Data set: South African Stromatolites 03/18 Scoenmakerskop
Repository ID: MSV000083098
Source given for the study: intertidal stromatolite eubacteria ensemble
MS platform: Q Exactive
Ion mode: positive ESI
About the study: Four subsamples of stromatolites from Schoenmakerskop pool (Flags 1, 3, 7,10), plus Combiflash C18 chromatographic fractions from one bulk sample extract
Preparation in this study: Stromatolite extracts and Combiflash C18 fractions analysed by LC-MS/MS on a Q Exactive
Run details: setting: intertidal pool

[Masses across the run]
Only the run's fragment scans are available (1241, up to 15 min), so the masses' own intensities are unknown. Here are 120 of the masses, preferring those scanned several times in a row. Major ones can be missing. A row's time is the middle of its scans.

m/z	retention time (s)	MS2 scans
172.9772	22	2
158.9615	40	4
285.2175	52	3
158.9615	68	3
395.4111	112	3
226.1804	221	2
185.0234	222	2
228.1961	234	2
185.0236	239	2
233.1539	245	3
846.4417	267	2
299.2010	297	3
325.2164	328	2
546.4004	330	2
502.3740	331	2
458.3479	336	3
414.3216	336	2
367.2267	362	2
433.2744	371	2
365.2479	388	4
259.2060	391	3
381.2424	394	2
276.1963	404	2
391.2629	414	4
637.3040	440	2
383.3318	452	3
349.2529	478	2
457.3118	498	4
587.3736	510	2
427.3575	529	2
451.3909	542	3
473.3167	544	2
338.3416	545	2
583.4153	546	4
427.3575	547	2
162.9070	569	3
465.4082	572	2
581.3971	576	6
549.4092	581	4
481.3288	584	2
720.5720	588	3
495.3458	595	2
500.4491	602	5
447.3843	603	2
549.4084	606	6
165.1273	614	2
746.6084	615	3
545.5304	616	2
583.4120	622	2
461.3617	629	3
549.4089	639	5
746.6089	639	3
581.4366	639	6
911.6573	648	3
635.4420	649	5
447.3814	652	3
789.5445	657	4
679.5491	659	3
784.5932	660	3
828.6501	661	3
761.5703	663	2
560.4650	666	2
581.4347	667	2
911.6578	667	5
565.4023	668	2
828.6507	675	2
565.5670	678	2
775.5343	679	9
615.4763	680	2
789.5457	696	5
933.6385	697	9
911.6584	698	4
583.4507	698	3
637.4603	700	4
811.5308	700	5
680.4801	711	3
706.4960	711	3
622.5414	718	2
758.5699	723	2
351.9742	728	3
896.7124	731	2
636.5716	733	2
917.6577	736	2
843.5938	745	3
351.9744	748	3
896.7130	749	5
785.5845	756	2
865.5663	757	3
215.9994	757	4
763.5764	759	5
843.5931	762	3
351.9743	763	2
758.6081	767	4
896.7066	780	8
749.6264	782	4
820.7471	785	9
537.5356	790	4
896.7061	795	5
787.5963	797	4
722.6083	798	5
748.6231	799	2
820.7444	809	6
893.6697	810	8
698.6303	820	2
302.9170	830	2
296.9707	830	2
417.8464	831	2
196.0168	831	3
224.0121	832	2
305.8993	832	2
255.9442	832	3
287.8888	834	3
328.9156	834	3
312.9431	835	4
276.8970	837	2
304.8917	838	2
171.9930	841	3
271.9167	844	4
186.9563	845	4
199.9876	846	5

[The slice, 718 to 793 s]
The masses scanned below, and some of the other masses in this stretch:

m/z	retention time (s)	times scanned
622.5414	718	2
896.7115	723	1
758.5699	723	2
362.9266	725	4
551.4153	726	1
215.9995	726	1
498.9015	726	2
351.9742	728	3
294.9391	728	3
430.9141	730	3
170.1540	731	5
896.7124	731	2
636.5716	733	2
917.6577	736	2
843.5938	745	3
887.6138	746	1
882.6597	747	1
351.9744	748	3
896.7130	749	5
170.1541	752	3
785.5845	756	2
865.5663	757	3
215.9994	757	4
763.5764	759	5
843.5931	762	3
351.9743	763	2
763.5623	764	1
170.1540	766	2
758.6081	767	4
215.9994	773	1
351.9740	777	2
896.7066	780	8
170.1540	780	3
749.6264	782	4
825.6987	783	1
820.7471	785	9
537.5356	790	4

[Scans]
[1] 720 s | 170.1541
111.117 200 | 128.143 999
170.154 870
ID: C10H20NO+; most likely C10H19NO as [M+H]+. No structure assigned.
Annotated peaks:
- 170.154 precursor
- 128.143 C8H18N+ (loss of C2H2O)
- 111.117 C8H15+ (loss of C2H5NO)

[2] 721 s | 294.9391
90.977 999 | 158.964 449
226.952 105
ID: Likely salt cluster ion.

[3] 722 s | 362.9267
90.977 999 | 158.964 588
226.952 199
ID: Likely salt cluster ion.

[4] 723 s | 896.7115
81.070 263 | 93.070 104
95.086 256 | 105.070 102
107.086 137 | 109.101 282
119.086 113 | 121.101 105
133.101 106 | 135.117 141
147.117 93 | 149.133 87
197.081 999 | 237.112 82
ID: Tentative composition C59H94NO5+.
Annotated peaks:
- 237.112 C13H17O4+
- 197.081 C10H13O4+
- 149.133 C11H17+
- 147.117 C11H15+
- 135.117 C10H15+
- 133.101 C10H13+
- 121.101 C9H13+
- 119.086 C9H11+
- 109.101 C8H13+
- 107.086 C8H11+
- 105.070 C8H9+
- 95.086 C7H11+
- 93.070 C7H9+
- 81.070 C6H9+

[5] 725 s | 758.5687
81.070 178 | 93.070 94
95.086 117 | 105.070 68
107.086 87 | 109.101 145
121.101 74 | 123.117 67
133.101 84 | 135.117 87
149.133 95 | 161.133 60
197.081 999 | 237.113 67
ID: Formula candidates: C42H81NO8P+, score 0.55. Top candidate: [M+H]+ of C42H80NO8P. Under C42H81NO8P+: fragment formulas: 237.113 C13H17O4+, 197.081 C10H13O4+, 161.133 C12H17+, 149.133 C11H17+, 135.117 C10H15+, 133.101 C10H13+, 123.117 C9H15+, 121.101 C9H13+, 109.101 C8H13+, 107.086 C8H11+, 105.070 C8H9+, 95.086 C7H11+, 93.070 C7H9+, 81.070 C6H9+.

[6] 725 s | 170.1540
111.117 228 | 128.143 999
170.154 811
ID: C10H20NO+; most likely C10H19NO as [M+H]+. No structure assigned.
Annotated peaks:
- 170.154 precursor
- 128.143 C8H18N+ (loss of C2H2O)
- 111.117 C8H15+ (loss of C2H5NO)

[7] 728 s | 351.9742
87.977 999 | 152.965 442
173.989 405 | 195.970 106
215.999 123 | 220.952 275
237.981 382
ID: Likely inorganic or metal-containing ion.

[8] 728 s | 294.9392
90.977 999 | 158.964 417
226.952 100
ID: Likely salt cluster ion.

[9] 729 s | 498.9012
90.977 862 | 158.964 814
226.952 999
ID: Likely salt cluster ion.

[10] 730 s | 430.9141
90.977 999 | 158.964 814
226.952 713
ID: Likely salt cluster ion.

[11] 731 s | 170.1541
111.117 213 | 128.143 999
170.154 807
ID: C10H20NO+; most likely C10H19NO as [M+H]+. No structure assigned.
Annotated peaks:
- 170.154 precursor
- 128.143 C8H18N+ (loss of C2H2O)
- 111.117 C8H15+ (loss of C2H5NO)

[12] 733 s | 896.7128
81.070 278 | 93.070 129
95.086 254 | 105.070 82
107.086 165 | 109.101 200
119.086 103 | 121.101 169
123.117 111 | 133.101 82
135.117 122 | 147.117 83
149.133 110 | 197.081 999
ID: Tentative composition C59H94NO5+.
Annotated peaks:
- 197.081 C10H13O4+
- 149.133 C11H17+
- 147.117 C11H15+
- 135.117 C10H15+
- 133.101 C10H13+
- 123.117 C9H15+
- 121.101 C9H13+
- 119.086 C9H11+
- 109.101 C8H13+
- 107.086 C8H11+
- 105.070 C8H9+
- 95.086 C7H11+
- 93.070 C7H9+
- 81.070 C6H9+

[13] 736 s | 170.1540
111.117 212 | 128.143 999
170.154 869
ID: C10H20NO+; most likely C10H19NO as [M+H]+. No structure assigned.
Annotated peaks:
- 170.154 precursor
- 128.143 C8H18N+ (loss of C2H2O)
- 111.117 C8H15+ (loss of C2H5NO)

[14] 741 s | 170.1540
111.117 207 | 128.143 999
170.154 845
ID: C10H20NO+; most likely C10H19NO as [M+H]+. No structure assigned.
Annotated peaks:
- 170.154 precursor
- 128.143 C8H18N+ (loss of C2H2O)
- 111.117 C8H15+ (loss of C2H5NO)

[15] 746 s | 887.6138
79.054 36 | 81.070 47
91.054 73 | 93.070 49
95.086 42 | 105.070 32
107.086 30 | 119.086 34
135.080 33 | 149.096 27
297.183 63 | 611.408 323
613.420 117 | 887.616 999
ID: Tentative composition C57H84NaO6+.
Annotated peaks:
- 887.616 precursor
- 297.183 C18H26NaO2+
- 149.096 C10H13O+
- 135.080 C9H11O+
- 119.086 C9H11+
- 107.086 C8H11+
- 105.070 C8H9+
- 95.086 C7H11+
- 93.070 C7H9+
- 91.054 C7H7+
- 81.070 C6H9+
- 79.054 C6H7+

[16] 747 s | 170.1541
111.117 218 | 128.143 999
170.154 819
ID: C10H20NO+; most likely C10H19NO as [M+H]+. No structure assigned.
Annotated peaks:
- 170.154 precursor
- 128.143 C8H18N+ (loss of C2H2O)
- 111.117 C8H15+ (loss of C2H5NO)

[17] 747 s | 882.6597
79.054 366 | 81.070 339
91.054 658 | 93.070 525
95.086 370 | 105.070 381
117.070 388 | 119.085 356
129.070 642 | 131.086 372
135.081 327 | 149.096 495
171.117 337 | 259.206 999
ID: Tentative composition C57H88NO6+.
Annotated peaks:
- 259.206 C18H27O+
- 171.117 C13H15+
- 149.096 C10H13O+
- 135.081 C9H11O+
- 131.086 C10H11+
- 129.070 C10H9+
- 119.085 C9H11+
- 117.070 C9H9+
- 105.070 C8H9+
- 95.086 C7H11+
- 93.070 C7H9+
- 91.054 C7H7+
- 81.070 C6H9+
- 79.054 C6H7+

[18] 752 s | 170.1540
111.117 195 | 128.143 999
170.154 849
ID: C10H20NO+; most likely C10H19NO as [M+H]+. No structure assigned.
Annotated peaks:
- 170.154 precursor
- 128.143 C8H18N+ (loss of C2H2O)
- 111.117 C8H15+ (loss of C2H5NO)

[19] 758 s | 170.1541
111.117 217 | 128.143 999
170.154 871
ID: C10H20NO+; most likely C10H19NO as [M+H]+. No structure assigned.
Annotated peaks:
- 170.154 precursor
- 128.143 C8H18N+ (loss of C2H2O)
- 111.117 C8H15+ (loss of C2H5NO)

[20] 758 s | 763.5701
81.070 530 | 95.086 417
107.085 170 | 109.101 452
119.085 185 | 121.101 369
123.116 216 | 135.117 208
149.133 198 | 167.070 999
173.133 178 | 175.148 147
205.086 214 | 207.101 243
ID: Low-mass fragments fit 173.133 C13H17+, 149.133 C11H17+, 135.117 C10H15+, 123.116 C9H15+, 121.101 C9H13+, 119.085 C9H11+, 109.101 C8H13+, 107.085 C8H11+, 95.086 C7H11+, 81.070 C6H9+.

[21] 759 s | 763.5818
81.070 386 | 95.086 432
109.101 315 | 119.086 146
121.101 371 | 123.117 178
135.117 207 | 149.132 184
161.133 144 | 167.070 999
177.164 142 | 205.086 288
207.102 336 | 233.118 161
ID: Low-mass fragments fit 161.133 C12H17+, 149.132 C11H17+, 135.117 C10H15+, 123.117 C9H15+, 121.101 C9H13+, 119.086 C9H11+, 109.101 C8H13+, 95.086 C7H11+, 81.070 C6H9+.

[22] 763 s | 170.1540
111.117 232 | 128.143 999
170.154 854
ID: C10H20NO+; most likely C10H19NO as [M+H]+. No structure assigned.
Annotated peaks:
- 170.154 precursor
- 128.143 C8H18N+ (loss of C2H2O)
- 111.117 C8H15+ (loss of C2H5NO)

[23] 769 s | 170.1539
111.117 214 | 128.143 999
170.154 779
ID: C10H20NO+; most likely C10H19NO as [M+H]+. No structure assigned.
Annotated peaks:
- 170.154 precursor
- 128.143 C8H18N+ (loss of C2H2O)
- 111.117 C8H15+ (loss of C2H5NO)

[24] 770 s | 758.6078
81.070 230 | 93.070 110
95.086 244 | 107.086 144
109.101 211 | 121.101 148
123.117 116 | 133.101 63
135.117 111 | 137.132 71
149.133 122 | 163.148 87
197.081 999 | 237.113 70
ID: Formula candidates: C43H85NO7P+, score 0.64; C50H80NO4+, score 0.36. Top candidate: [M+H]+ of C43H84NO7P. Under C43H85NO7P+: assigned product ions: 237.113 C13H17O4+, 197.081 C10H13O4+, 163.148 C12H19+, 149.133 C11H17+, 137.132 C10H17+, 135.117 C10H15+, 133.101 C10H13+, 123.117 C9H15+, 121.101 C9H13+, 109.101 C8H13+, 107.086 C8H11+, 95.086 C7H11+, 93.070 C7H9+, 81.070 C6H9+.

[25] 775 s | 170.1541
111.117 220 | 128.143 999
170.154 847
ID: C10H20NO+; most likely C10H19NO as [M+H]+. No structure assigned.
Annotated peaks:
- 170.154 precursor
- 128.143 C8H18N+ (loss of C2H2O)
- 111.117 C8H15+ (loss of C2H5NO)

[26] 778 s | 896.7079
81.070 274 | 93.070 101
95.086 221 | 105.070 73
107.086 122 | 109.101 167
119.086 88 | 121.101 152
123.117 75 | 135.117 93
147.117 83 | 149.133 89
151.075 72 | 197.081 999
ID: Low-mass fragments fit 149.133 C11H17+, 147.117 C11H15+, 135.117 C10H15+, 123.117 C9H15+, 121.101 C9H13+, 119.086 C9H11+, 109.101 C8H13+, 107.086 C8H11+, 105.070 C8H9+, 95.086 C7H11+, 93.070 C7H9+, 81.070 C6H9+.

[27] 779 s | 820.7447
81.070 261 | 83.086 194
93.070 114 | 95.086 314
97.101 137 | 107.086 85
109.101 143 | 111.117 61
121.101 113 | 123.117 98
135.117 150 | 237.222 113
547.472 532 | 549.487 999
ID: C51H98NO6+; most likely C51H94O6 as [M+NH4]+. No structure assigned. Class: Glycerolipids.
Annotated peaks:
- 549.487 C35H65O4+
- 547.472 C35H63O4+
- 237.222 C16H29O+
- 135.117 C10H15+
- 123.117 C9H15+
- 121.101 C9H13+
- 111.117 C8H15+
- 109.101 C8H13+
- 107.086 C8H11+
- 97.101 C7H13+
- 95.086 C7H11+
- 93.070 C7H9+
- 83.086 C6H11+
- 81.070 C6H9+

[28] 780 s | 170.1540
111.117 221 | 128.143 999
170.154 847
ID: C10H20NO+; most likely C10H19NO as [M+H]+. No structure assigned.
Annotated peaks:
- 170.154 precursor
- 128.143 C8H18N+ (loss of C2H2O)
- 111.117 C8H15+ (loss of C2H5NO)

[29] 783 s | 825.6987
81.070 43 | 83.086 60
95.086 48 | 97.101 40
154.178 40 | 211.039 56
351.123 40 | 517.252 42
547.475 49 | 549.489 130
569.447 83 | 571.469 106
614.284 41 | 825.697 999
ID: C53H93O6+; most likely C53H92O6 as [M+H]+. No structure assigned. Class: Glycerolipids.
Annotated peaks:
- 825.697 precursor
- 549.489 C35H65O4+
- 547.475 C35H63O4+
- 211.039 C13H7O3+
- 97.101 C7H13+
- 95.086 C7H11+
- 83.086 C6H11+
- 81.070 C6H9+

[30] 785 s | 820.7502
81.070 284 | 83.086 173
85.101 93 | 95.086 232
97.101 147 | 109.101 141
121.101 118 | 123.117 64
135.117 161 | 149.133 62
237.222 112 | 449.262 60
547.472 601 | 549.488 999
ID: Low-mass fragments fit 149.133 C11H17+, 135.117 C10H15+, 123.117 C9H15+, 121.101 C9H13+, 109.101 C8H13+, 97.101 C7H13+, 95.086 C7H11+, 85.101 C6H13+, 83.086 C6H11+, 81.070 C6H9+.

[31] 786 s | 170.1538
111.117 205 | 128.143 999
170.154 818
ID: C10H20NO+; most likely C10H19NO as [M+H]+. No structure assigned.
Annotated peaks:
- 170.154 precursor
- 128.143 C8H18N+ (loss of C2H2O)
- 111.117 C8H15+ (loss of C2H5NO)

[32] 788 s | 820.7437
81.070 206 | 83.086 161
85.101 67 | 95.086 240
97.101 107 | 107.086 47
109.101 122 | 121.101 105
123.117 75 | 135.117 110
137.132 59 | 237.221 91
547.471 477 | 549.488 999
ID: triacylglycerol; TG 48:2; C51H94O6; [M+NH4]+.
Annotated peaks:
- 549.488 C35H65O4+
- 547.471 C35H63O4+
- 237.221 C16H29O+
- 137.132 C10H17+
- 135.117 C10H15+
- 123.117 C9H15+
- 121.101 C9H13+
- 109.101 C8H13+
- 107.086 C8H11+
- 97.101 C7H13+
- 95.086 C7H11+
- 85.101 C6H13+
- 83.086 C6H11+
- 81.070 C6H9+

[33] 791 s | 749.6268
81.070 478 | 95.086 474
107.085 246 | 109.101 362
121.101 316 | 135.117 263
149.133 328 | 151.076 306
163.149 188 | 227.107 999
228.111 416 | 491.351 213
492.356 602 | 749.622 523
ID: Tentative composition C53H81O2+. Class: Prenol lipids. A better scan would help confirm this.
Annotated peaks:
- 749.622 precursor
- 227.107 C15H15O2+
- 163.149 C12H19+
- 151.076 C9H11O2+
- 149.133 C11H17+
- 135.117 C10H15+
- 121.101 C9H13+
- 109.101 C8H13+
- 107.085 C8H11+
- 95.086 C7H11+
- 81.070 C6H9+
Candidates for C53H80O2 [M+H]+, with the chance of each:
- 0.15 Plastoquinone, CC(C)=CCCC(C)=CCCC(C)=CCCC(C)=CCCC(C)=CCCC(C)=CCCC(C)=CCCC(C)=CCCC(C)=CCC1=CC(=O)C(C)=C(C)C1=O
- 0.03 CC(C)=CCCC(C)=CCCC(C)=CCCC(C)=CCCC(C)=CCCC=C(C)CCC(C)=CCCC(C)=CCCC(C)=CCC1=CC(=O)C(C)=C(C)C1=O
- 0.82 something else

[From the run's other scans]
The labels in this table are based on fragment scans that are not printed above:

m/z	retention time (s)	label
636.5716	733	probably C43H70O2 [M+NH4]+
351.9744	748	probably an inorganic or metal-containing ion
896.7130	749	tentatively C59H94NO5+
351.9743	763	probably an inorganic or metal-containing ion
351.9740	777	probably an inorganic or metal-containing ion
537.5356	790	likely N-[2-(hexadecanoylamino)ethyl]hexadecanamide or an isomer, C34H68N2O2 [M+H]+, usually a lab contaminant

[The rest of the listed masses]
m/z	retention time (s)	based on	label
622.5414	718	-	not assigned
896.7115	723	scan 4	tentatively C59H94NO5+
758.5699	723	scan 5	not assigned
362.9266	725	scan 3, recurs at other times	probably a salt cluster ion (perhaps background, or a peak's tail)
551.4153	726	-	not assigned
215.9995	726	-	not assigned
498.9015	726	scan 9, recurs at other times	probably a salt cluster ion (perhaps background, or a peak's tail)
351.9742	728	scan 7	probably an inorganic or metal-containing ion
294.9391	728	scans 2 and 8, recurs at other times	probably a salt cluster ion (perhaps background, or a peak's tail)
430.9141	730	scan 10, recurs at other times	probably a salt cluster ion (perhaps background, or a peak's tail)
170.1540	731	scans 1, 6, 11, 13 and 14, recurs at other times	probably C10H19NO [M+H]+ (perhaps background, or a peak's tail)
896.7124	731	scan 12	tentatively C59H94NO5+
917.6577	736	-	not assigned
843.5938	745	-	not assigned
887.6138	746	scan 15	tentatively C57H84NaO6+
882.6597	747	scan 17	tentatively C57H88NO6+
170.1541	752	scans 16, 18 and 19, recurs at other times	probably C10H19NO [M+H]+ (perhaps background, or a peak's tail)
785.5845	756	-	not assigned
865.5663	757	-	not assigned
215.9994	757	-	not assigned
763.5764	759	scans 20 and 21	not assigned
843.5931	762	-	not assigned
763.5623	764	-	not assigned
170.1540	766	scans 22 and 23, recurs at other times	probably C10H19NO [M+H]+ (perhaps background, or a peak's tail)
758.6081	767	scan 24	not assigned
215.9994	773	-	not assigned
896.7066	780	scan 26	not assigned
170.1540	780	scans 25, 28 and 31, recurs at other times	probably C10H19NO [M+H]+ (perhaps background, or a peak's tail)
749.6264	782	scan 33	tentatively C53H81O2+
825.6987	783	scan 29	probably C53H92O6 [M+H]+
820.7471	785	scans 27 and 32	TG 48:2, C51H94O6 [M+NH4]+